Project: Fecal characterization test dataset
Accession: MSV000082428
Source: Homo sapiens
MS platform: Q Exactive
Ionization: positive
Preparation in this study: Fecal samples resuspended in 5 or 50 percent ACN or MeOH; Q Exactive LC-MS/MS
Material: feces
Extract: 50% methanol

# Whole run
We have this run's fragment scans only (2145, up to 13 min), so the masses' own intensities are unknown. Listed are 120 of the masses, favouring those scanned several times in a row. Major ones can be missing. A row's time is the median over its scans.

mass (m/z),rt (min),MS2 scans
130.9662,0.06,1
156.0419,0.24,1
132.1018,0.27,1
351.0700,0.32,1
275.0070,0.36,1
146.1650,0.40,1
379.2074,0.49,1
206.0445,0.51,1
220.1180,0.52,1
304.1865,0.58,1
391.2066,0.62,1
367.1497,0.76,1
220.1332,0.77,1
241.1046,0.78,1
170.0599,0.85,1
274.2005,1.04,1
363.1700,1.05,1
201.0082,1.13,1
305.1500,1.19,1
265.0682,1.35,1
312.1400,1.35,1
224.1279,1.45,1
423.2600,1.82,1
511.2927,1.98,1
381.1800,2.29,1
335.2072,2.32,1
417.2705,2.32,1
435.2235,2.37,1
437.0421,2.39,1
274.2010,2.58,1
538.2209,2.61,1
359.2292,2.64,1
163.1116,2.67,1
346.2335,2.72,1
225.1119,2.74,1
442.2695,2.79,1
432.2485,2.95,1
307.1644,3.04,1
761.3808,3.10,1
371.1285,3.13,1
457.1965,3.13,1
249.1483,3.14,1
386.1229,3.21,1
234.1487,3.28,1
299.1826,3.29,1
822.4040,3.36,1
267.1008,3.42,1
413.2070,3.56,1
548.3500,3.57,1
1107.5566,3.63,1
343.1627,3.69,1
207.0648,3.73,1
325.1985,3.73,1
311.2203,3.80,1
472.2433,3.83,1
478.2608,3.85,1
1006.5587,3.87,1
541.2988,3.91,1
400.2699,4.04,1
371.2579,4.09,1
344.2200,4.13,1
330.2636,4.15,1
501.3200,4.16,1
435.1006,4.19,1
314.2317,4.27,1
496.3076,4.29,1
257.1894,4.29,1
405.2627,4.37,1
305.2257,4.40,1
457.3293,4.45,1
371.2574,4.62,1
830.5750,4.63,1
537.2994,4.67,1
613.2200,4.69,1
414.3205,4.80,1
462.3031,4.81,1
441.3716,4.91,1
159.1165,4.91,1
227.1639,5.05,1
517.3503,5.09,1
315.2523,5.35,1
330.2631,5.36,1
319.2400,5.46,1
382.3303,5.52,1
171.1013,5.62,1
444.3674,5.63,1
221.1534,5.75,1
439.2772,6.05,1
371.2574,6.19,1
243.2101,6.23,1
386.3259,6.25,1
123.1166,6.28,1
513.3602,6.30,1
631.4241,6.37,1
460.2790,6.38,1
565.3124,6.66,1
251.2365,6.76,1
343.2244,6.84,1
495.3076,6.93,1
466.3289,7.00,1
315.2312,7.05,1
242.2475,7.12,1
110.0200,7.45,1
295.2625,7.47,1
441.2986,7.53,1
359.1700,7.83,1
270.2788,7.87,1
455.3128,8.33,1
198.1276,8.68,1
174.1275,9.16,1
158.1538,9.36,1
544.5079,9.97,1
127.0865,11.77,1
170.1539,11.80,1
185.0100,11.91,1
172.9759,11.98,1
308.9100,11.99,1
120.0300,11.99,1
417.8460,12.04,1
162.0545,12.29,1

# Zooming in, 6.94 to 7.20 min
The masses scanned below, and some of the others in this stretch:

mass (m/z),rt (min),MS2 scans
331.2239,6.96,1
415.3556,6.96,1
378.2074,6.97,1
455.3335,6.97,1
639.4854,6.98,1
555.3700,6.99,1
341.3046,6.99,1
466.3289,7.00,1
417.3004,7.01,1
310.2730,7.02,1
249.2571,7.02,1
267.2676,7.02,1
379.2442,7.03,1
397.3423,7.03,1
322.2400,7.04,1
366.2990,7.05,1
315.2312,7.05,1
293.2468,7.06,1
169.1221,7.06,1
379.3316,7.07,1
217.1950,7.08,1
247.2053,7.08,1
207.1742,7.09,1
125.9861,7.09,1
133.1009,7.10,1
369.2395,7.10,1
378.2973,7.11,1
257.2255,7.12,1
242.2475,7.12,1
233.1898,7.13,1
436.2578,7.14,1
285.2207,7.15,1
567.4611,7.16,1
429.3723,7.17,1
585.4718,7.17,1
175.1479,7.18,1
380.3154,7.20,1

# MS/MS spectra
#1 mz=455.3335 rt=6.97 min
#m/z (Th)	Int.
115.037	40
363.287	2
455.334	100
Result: Likely formula C24H48O6 ([M+Na]+, ion C24H48NaO6+). Class: Fatty Acyls.
Peak assignments: 455.334 = C24H48NaO6+ (precursor) | 363.287 = C21H40NaO3+ | 115.037 = C3H8NaO3+

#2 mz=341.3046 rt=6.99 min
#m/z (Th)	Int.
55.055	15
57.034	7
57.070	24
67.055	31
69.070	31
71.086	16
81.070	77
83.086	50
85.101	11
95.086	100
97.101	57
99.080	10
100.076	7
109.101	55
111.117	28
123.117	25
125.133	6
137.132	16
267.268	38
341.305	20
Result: The ion is C21H41O3+.
Peak assignments: 341.305 = C21H41O3+ (precursor) | 267.268 = C18H35O+ | 137.132 = C10H17+ | 125.133 = C9H17+ | 123.117 = C9H15+ | 111.117 = C8H15+ | 109.101 = C8H13+ | 99.080 = C6H11O+ | 97.101 = C7H13+ | 95.086 = C7H11+ | 85.101 = C6H13+ | 83.086 = C6H11+ | 81.070 = C6H9+ | 71.086 = C5H11+ | 69.070 = C5H9+ | 67.055 = C5H7+ | 57.070 = C4H9+ | 57.034 = C3H5O+ | 55.055 = C4H7+

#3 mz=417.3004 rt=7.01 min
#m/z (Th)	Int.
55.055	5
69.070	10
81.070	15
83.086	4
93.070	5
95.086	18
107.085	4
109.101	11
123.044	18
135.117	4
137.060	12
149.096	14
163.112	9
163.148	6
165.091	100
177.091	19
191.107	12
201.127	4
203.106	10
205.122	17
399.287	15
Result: The ion is C26H41O4+. Class: Prenol lipids.
Peak assignments: 205.122 = C13H17O2+ | 203.106 = C13H15O2+ | 201.127 = C14H17O+ | 191.107 = C12H15O2+ | 177.091 = C11H13O2+ | 165.091 = C10H13O2+ | 163.148 = C12H19+ | 163.112 = C11H15O+ | 149.096 = C10H13O+ | 137.060 = C8H9O2+ | 135.117 = C10H15+ | 123.044 = C7H7O2+ | 109.101 = C8H13+ | 107.085 = C8H11+ | 95.086 = C7H11+ | 93.070 = C7H9+ | 83.086 = C6H11+ | 81.070 = C6H9+ | 69.070 = C5H9+ | 55.055 = C4H7+

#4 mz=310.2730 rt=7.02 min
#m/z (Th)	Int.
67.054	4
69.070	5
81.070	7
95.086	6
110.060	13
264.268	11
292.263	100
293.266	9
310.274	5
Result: The ion is C19H36NO2+.
Peak assignments: 310.274 = C19H36NO2+ (precursor) | 292.263 = C19H34NO+ | 264.268 = C18H34N+ | 110.060 = C6H8NO+ | 95.086 = C7H11+ | 81.070 = C6H9+ | 69.070 = C5H9+ | 67.054 = C5H7+

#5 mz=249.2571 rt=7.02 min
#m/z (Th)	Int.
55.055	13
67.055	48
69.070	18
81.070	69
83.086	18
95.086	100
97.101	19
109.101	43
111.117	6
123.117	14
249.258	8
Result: The ion is C18H33+.
Peak assignments: 249.258 = C18H33+ (precursor) | 123.117 = C9H15+ | 111.117 = C8H15+ | 109.101 = C8H13+ | 97.101 = C7H13+ | 95.086 = C7H11+ | 83.086 = C6H11+ | 81.070 = C6H9+ | 69.070 = C5H9+ | 67.055 = C5H7+ | 55.055 = C4H7+

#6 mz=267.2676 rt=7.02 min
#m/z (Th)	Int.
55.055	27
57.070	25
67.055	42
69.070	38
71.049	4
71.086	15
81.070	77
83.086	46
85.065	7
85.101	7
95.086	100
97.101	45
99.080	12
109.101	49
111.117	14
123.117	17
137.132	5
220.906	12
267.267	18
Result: The ion is C18H35O+. Class: Fatty Acyls.
Peak assignments: 267.267 = C18H35O+ (precursor) | 137.132 = C10H17+ | 123.117 = C9H15+ | 111.117 = C8H15+ | 109.101 = C8H13+ | 99.080 = C6H11O+ | 97.101 = C7H13+ | 95.086 = C7H11+ | 85.101 = C6H13+ | 85.065 = C5H9O+ | 83.086 = C6H11+ | 81.070 = C6H9+ | 71.086 = C5H11+ | 71.049 = C4H7O+ | 69.070 = C5H9+ | 67.055 = C5H7+ | 57.070 = C4H9+ | 55.055 = C4H7+

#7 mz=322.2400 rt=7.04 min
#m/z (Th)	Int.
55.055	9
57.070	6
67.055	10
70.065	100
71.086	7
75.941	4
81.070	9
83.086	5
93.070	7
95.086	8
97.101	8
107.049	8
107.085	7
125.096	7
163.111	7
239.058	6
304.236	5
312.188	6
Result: Fragments with one fitting formula: 107.085 C8H11+, 97.101 C7H13+, 95.086 C7H11+, 93.070 C7H9+, 83.086 C6H11+, 81.070 C6H9+, 71.086 C5H11+, 70.065 C4H8N+, 67.055 C5H7+, 57.070 C4H9+, 55.055 C4H7+. Possible markers: 70.065 (proline immonium). Tentative formulas, best first: C16H36NO3S+ 0.24.

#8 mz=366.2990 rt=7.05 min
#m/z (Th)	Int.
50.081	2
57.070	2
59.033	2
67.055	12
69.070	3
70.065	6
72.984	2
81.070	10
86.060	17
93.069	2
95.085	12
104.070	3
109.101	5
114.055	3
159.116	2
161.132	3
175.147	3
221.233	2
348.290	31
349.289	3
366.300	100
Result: The ion is C22H40NO3+.
Peak assignments: 366.300 = C22H40NO3+ (precursor) | 348.290 = C22H38NO2+ | 161.132 = C12H17+ | 159.116 = C12H15+ | 114.055 = C5H8NO2+ | 109.101 = C8H13+ | 104.070 = C4H10NO2+ | 95.085 = C7H11+ | 93.069 = C7H9+ | 86.060 = C4H8NO+ | 81.070 = C6H9+ | 70.065 = C4H8N+ | 69.070 = C5H9+ | 67.055 = C5H7+ | 57.070 = C4H9+

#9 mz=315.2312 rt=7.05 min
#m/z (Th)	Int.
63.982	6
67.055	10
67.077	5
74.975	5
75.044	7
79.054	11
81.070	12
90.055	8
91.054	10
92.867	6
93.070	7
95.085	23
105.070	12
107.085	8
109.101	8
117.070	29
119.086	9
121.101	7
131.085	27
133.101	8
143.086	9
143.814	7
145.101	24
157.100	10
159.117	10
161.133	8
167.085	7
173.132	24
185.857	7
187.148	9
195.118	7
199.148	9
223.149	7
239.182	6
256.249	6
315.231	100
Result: A weak lead: FA 20:5;O methyl ester, C21H32O3, [M+H-H2O]+.
Peak assignments: 315.231 = C21H31O2+ (precursor) | 199.148 = C15H19+ | 187.148 = C14H19+ | 173.132 = C13H17+ | 167.085 = C13H11+ | 159.117 = C12H15+ | 157.100 = C12H13+ | 145.101 = C11H13+ | 143.086 = C11H11+ | 133.101 = C10H13+ | 131.085 = C10H11+ | 121.101 = C9H13+ | 119.086 = C9H11+ | 117.070 = C9H9+ | 109.101 = C8H13+ | 107.085 = C8H11+ | 105.070 = C8H9+ | 95.085 = C7H11+ | 93.070 = C7H9+ | 91.054 = C7H7+ | 81.070 = C6H9+ | 79.054 = C6H7+ | 75.044 = C3H7O2+ | 67.055 = C5H7+

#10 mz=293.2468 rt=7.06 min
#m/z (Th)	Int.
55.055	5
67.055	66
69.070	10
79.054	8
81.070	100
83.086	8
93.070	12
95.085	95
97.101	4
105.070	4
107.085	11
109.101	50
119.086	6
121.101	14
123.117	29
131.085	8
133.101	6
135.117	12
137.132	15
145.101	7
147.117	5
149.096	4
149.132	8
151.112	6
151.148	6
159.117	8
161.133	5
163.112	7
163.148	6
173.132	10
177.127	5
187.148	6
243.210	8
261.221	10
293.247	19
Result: A weak lead: FA 18:3 methyl ester, C19H32O2, [M+H]+.
Peak assignments: 293.247 = C19H33O2+ (precursor) | 261.221 = C18H29O+ | 243.210 = C18H27+ | 177.127 = C12H17O+ | 163.148 = C12H19+ | 163.112 = C11H15O+ | 161.133 = C12H17+ | 159.117 = C12H15+ | 151.148 = C11H19+ | 151.112 = C10H15O+ | 149.132 = C11H17+ | 149.096 = C10H13O+ | 147.117 = C11H15+ | 145.101 = C11H13+ | 137.132 = C10H17+ | 135.117 = C10H15+ | 133.101 = C10H13+ | 131.085 = C10H11+ | 123.117 = C9H15+ | 121.101 = C9H13+ | 119.086 = C9H11+ | 109.101 = C8H13+ | 107.085 = C8H11+ | 105.070 = C8H9+ | 97.101 = C7H13+ | 95.085 = C7H11+ | 93.070 = C7H9+ | 83.086 = C6H11+ | 81.070 = C6H9+ | 79.054 = C6H7+ | 69.070 = C5H9+ | 67.055 = C5H7+ | 55.055 = C4H7+

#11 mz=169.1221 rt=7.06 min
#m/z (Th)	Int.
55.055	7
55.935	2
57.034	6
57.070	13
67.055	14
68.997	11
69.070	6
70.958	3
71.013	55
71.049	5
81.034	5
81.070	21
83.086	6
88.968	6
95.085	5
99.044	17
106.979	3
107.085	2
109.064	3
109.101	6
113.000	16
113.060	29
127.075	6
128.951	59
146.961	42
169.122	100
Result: Likely formula C10H16O2 ([M+H]+, ion C10H17O2+).
Possible structures for C10H16O2 [M+H]+ (probability): 16% dec-1-ene-1,3-dione, CCCCCCCC(=O)C=C=O | 4% 4-heptyloxet-2-one, CCCCCCCC1=CC(=O)O1 | 3% 3-octylideneoxiran-2-one, CCCCCCCC=C1OC1=O | 77% not listed
Peak assignments: 169.122 = C10H17O2+ (precursor) | 127.075 = C7H11O2+ | 113.060 = C6H9O2+ | 109.101 = C8H13+ | 109.064 = C7H9O+ | 107.085 = C8H11+ | 99.044 = C5H7O2+ | 95.085 = C7H11+ | 83.086 = C6H11+ | 81.070 = C6H9+ | 81.034 = C5H5O+ | 71.049 = C4H7O+ | 71.013 = C3H3O2+ | 69.070 = C5H9+ | 68.997 = C3HO2+ | 67.055 = C5H7+ | 57.070 = C4H9+ | 57.034 = C3H5O+ | 55.055 = C4H7+

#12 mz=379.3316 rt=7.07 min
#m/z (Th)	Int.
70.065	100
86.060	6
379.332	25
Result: The ion is C23H43N2O2+. This ion alone may not settle the call.
Peak assignments: 379.332 = C23H43N2O2+ (precursor) | 86.060 = C4H8NO+ | 70.065 = C4H8N+

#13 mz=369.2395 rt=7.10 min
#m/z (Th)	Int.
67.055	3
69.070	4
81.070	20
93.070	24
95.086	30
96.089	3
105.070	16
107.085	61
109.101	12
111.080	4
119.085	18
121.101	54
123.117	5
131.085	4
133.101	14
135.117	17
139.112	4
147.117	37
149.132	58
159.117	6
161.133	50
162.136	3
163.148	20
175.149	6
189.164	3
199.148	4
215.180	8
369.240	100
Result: Formula C22H34O3, ion [M+Na]+. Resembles 3Beta-Hydroxy-23,24-Bisnorchol-5-Enic Acid (CC(C(=O)O)C1CCC2C3CC=C4CC(O)CCC4(C)C3CCC12C) but not peak for peak; possibly an isomer. (Lipids and lipid-like molecules > Steroids and steroid derivatives).
Peak assignments: 369.240 = C22H34NaO3+ (precursor) | 215.180 = C16H23+ | 199.148 = C15H19+ | 175.149 = C13H19+ | 163.148 = C12H19+ | 161.133 = C12H17+ | 159.117 = C12H15+ | 149.132 = C11H17+ | 147.117 = C11H15+ | 135.117 = C10H15+ | 133.101 = C10H13+ | 131.085 = C10H11+ | 123.117 = C9H15+ | 121.101 = C9H13+ | 119.085 = C9H11+ | 109.101 = C8H13+ | 107.085 = C8H11+ | 105.070 = C8H9+ | 95.086 = C7H11+ | 93.070 = C7H9+ | 81.070 = C6H9+ | 69.070 = C5H9+ | 67.055 = C5H7+

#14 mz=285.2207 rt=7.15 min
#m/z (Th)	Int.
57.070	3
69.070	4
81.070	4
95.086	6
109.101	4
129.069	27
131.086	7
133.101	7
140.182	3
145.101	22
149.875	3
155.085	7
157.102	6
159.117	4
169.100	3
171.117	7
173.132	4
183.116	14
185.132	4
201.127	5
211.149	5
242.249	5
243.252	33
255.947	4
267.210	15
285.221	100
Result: The ion is C20H29O+. A better scan would help confirm this.
Possible structures for C20H28O [M+H]+ (probability): 10% Dehydroabietal, CC(C)c1ccc2c(c1)CCC1C(C)(C=O)CCCC21C | 5% 3,4-didehydro retinol, CC(C=CC1=C(C)C=CCC1(C)C)=CC=CC(C)=CCO | 85% not listed
Peak assignments: 285.221 = C20H29O+ (precursor) | 267.210 = C20H27+ | 211.149 = C16H19+ | 201.127 = C14H17O+ | 185.132 = C14H17+ | 183.116 = C14H15+ | 173.132 = C13H17+ | 171.117 = C13H15+ | 169.100 = C13H13+ | 159.117 = C12H15+ | 157.102 = C12H13+ | 155.085 = C12H11+ | 145.101 = C11H13+ | 133.101 = C10H13+ | 131.086 = C10H11+ | 129.069 = C10H9+ | 109.101 = C8H13+ | 95.086 = C7H11+ | 81.070 = C6H9+ | 69.070 = C5H9+ | 57.070 = C4H9+

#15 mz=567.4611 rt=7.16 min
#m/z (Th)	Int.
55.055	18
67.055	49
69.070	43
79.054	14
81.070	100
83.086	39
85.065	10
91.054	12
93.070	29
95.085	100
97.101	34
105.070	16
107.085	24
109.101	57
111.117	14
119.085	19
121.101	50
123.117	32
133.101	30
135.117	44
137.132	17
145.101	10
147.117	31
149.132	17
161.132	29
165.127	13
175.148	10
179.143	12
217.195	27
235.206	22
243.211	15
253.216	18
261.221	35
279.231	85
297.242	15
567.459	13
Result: Tentative composition C34H63O6+.
Peak assignments: 567.459 = C34H63O6+ (precursor) | 297.242 = C18H33O3+ | 279.231 = C18H31O2+ | 261.221 = C18H29O+ | 253.216 = C16H29O2+ | 243.211 = C18H27+ | 235.206 = C16H27O+ | 217.195 = C16H25+ | 179.143 = C12H19O+ | 175.148 = C13H19+ | 165.127 = C11H17O+ | 161.132 = C12H17+ | 149.132 = C11H17+ | 147.117 = C11H15+ | 145.101 = C11H13+ | 137.132 = C10H17+ | 135.117 = C10H15+ | 133.101 = C10H13+ | 123.117 = C9H15+ | 121.101 = C9H13+ | 119.085 = C9H11+ | 111.117 = C8H15+ | 109.101 = C8H13+ | 107.085 = C8H11+ | 105.070 = C8H9+ | 97.101 = C7H13+ | 95.085 = C7H11+ | 93.070 = C7H9+ | 91.054 = C7H7+ | 85.065 = C5H9O+ | 83.086 = C6H11+ | 81.070 = C6H9+ | 79.054 = C6H7+ | 69.070 = C5H9+ | 67.055 = C5H7+ | 55.055 = C4H7+

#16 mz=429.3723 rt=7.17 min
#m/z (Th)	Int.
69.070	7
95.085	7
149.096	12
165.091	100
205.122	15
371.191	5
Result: The ion is C29H49O2+. Class: Prenol lipids.
Peak assignments: 205.122 = C13H17O2+ | 165.091 = C10H13O2+ | 149.096 = C10H13O+ | 95.085 = C7H11+ | 69.070 = C5H9+

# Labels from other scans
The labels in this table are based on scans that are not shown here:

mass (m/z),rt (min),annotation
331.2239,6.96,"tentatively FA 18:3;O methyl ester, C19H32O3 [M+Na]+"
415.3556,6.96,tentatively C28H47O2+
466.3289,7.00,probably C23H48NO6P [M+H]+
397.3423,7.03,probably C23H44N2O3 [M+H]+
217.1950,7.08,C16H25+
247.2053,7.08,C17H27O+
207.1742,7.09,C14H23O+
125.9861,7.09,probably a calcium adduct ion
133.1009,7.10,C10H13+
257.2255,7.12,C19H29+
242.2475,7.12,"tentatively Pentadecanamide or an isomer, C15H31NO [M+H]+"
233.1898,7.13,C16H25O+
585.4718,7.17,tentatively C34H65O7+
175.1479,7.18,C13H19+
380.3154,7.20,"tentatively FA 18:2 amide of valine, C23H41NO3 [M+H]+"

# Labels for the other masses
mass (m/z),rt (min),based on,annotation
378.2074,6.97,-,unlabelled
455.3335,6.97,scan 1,probably C24H48O6 [M+Na]+
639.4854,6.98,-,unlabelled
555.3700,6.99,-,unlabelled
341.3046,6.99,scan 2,C21H41O3+
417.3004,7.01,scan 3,C26H41O4+
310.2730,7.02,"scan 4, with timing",probably [M+NH4]+ of the molecule that gives 293.2468 (tentatively FA 18:3 methyl ester)
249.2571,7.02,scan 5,C18H33+
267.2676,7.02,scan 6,C18H35O+
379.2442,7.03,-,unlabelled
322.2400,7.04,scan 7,unlabelled
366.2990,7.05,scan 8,C22H40NO3+
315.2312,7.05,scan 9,"tentatively FA 20:5;O methyl ester, C21H32O3 [M+H-H2O]+"
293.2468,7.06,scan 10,"tentatively FA 18:3 methyl ester, C19H32O2 [M+H]+"
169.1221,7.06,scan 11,probably C10H16O2 [M+H]+
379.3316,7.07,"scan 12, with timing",probably [M+H-H2O]+ of the molecule that gives 397.3423 (C23H44N2O3)
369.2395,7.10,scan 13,"tentatively 3Beta-Hydroxy-23,24-Bisnorchol-5-Enic Acid or an isomer, C22H34O3 [M+Na]+"
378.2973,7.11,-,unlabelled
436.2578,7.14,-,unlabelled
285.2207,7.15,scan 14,probably C20H29O+
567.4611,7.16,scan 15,tentatively C34H63O6+
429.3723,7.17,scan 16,C29H49O2+

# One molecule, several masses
- At 7.03 min, 2 masses probably come from one molecule, C23H44N2O3: 397.3423 [M+H]+ and 379.3316 [M+H-H2O]+.
- At 7.06 min, 2 masses probably come from one molecule, tentatively FA 18:3 methyl ester (C19H32O2): 293.2468 [M+H]+ and 310.2730 [M+NH4]+.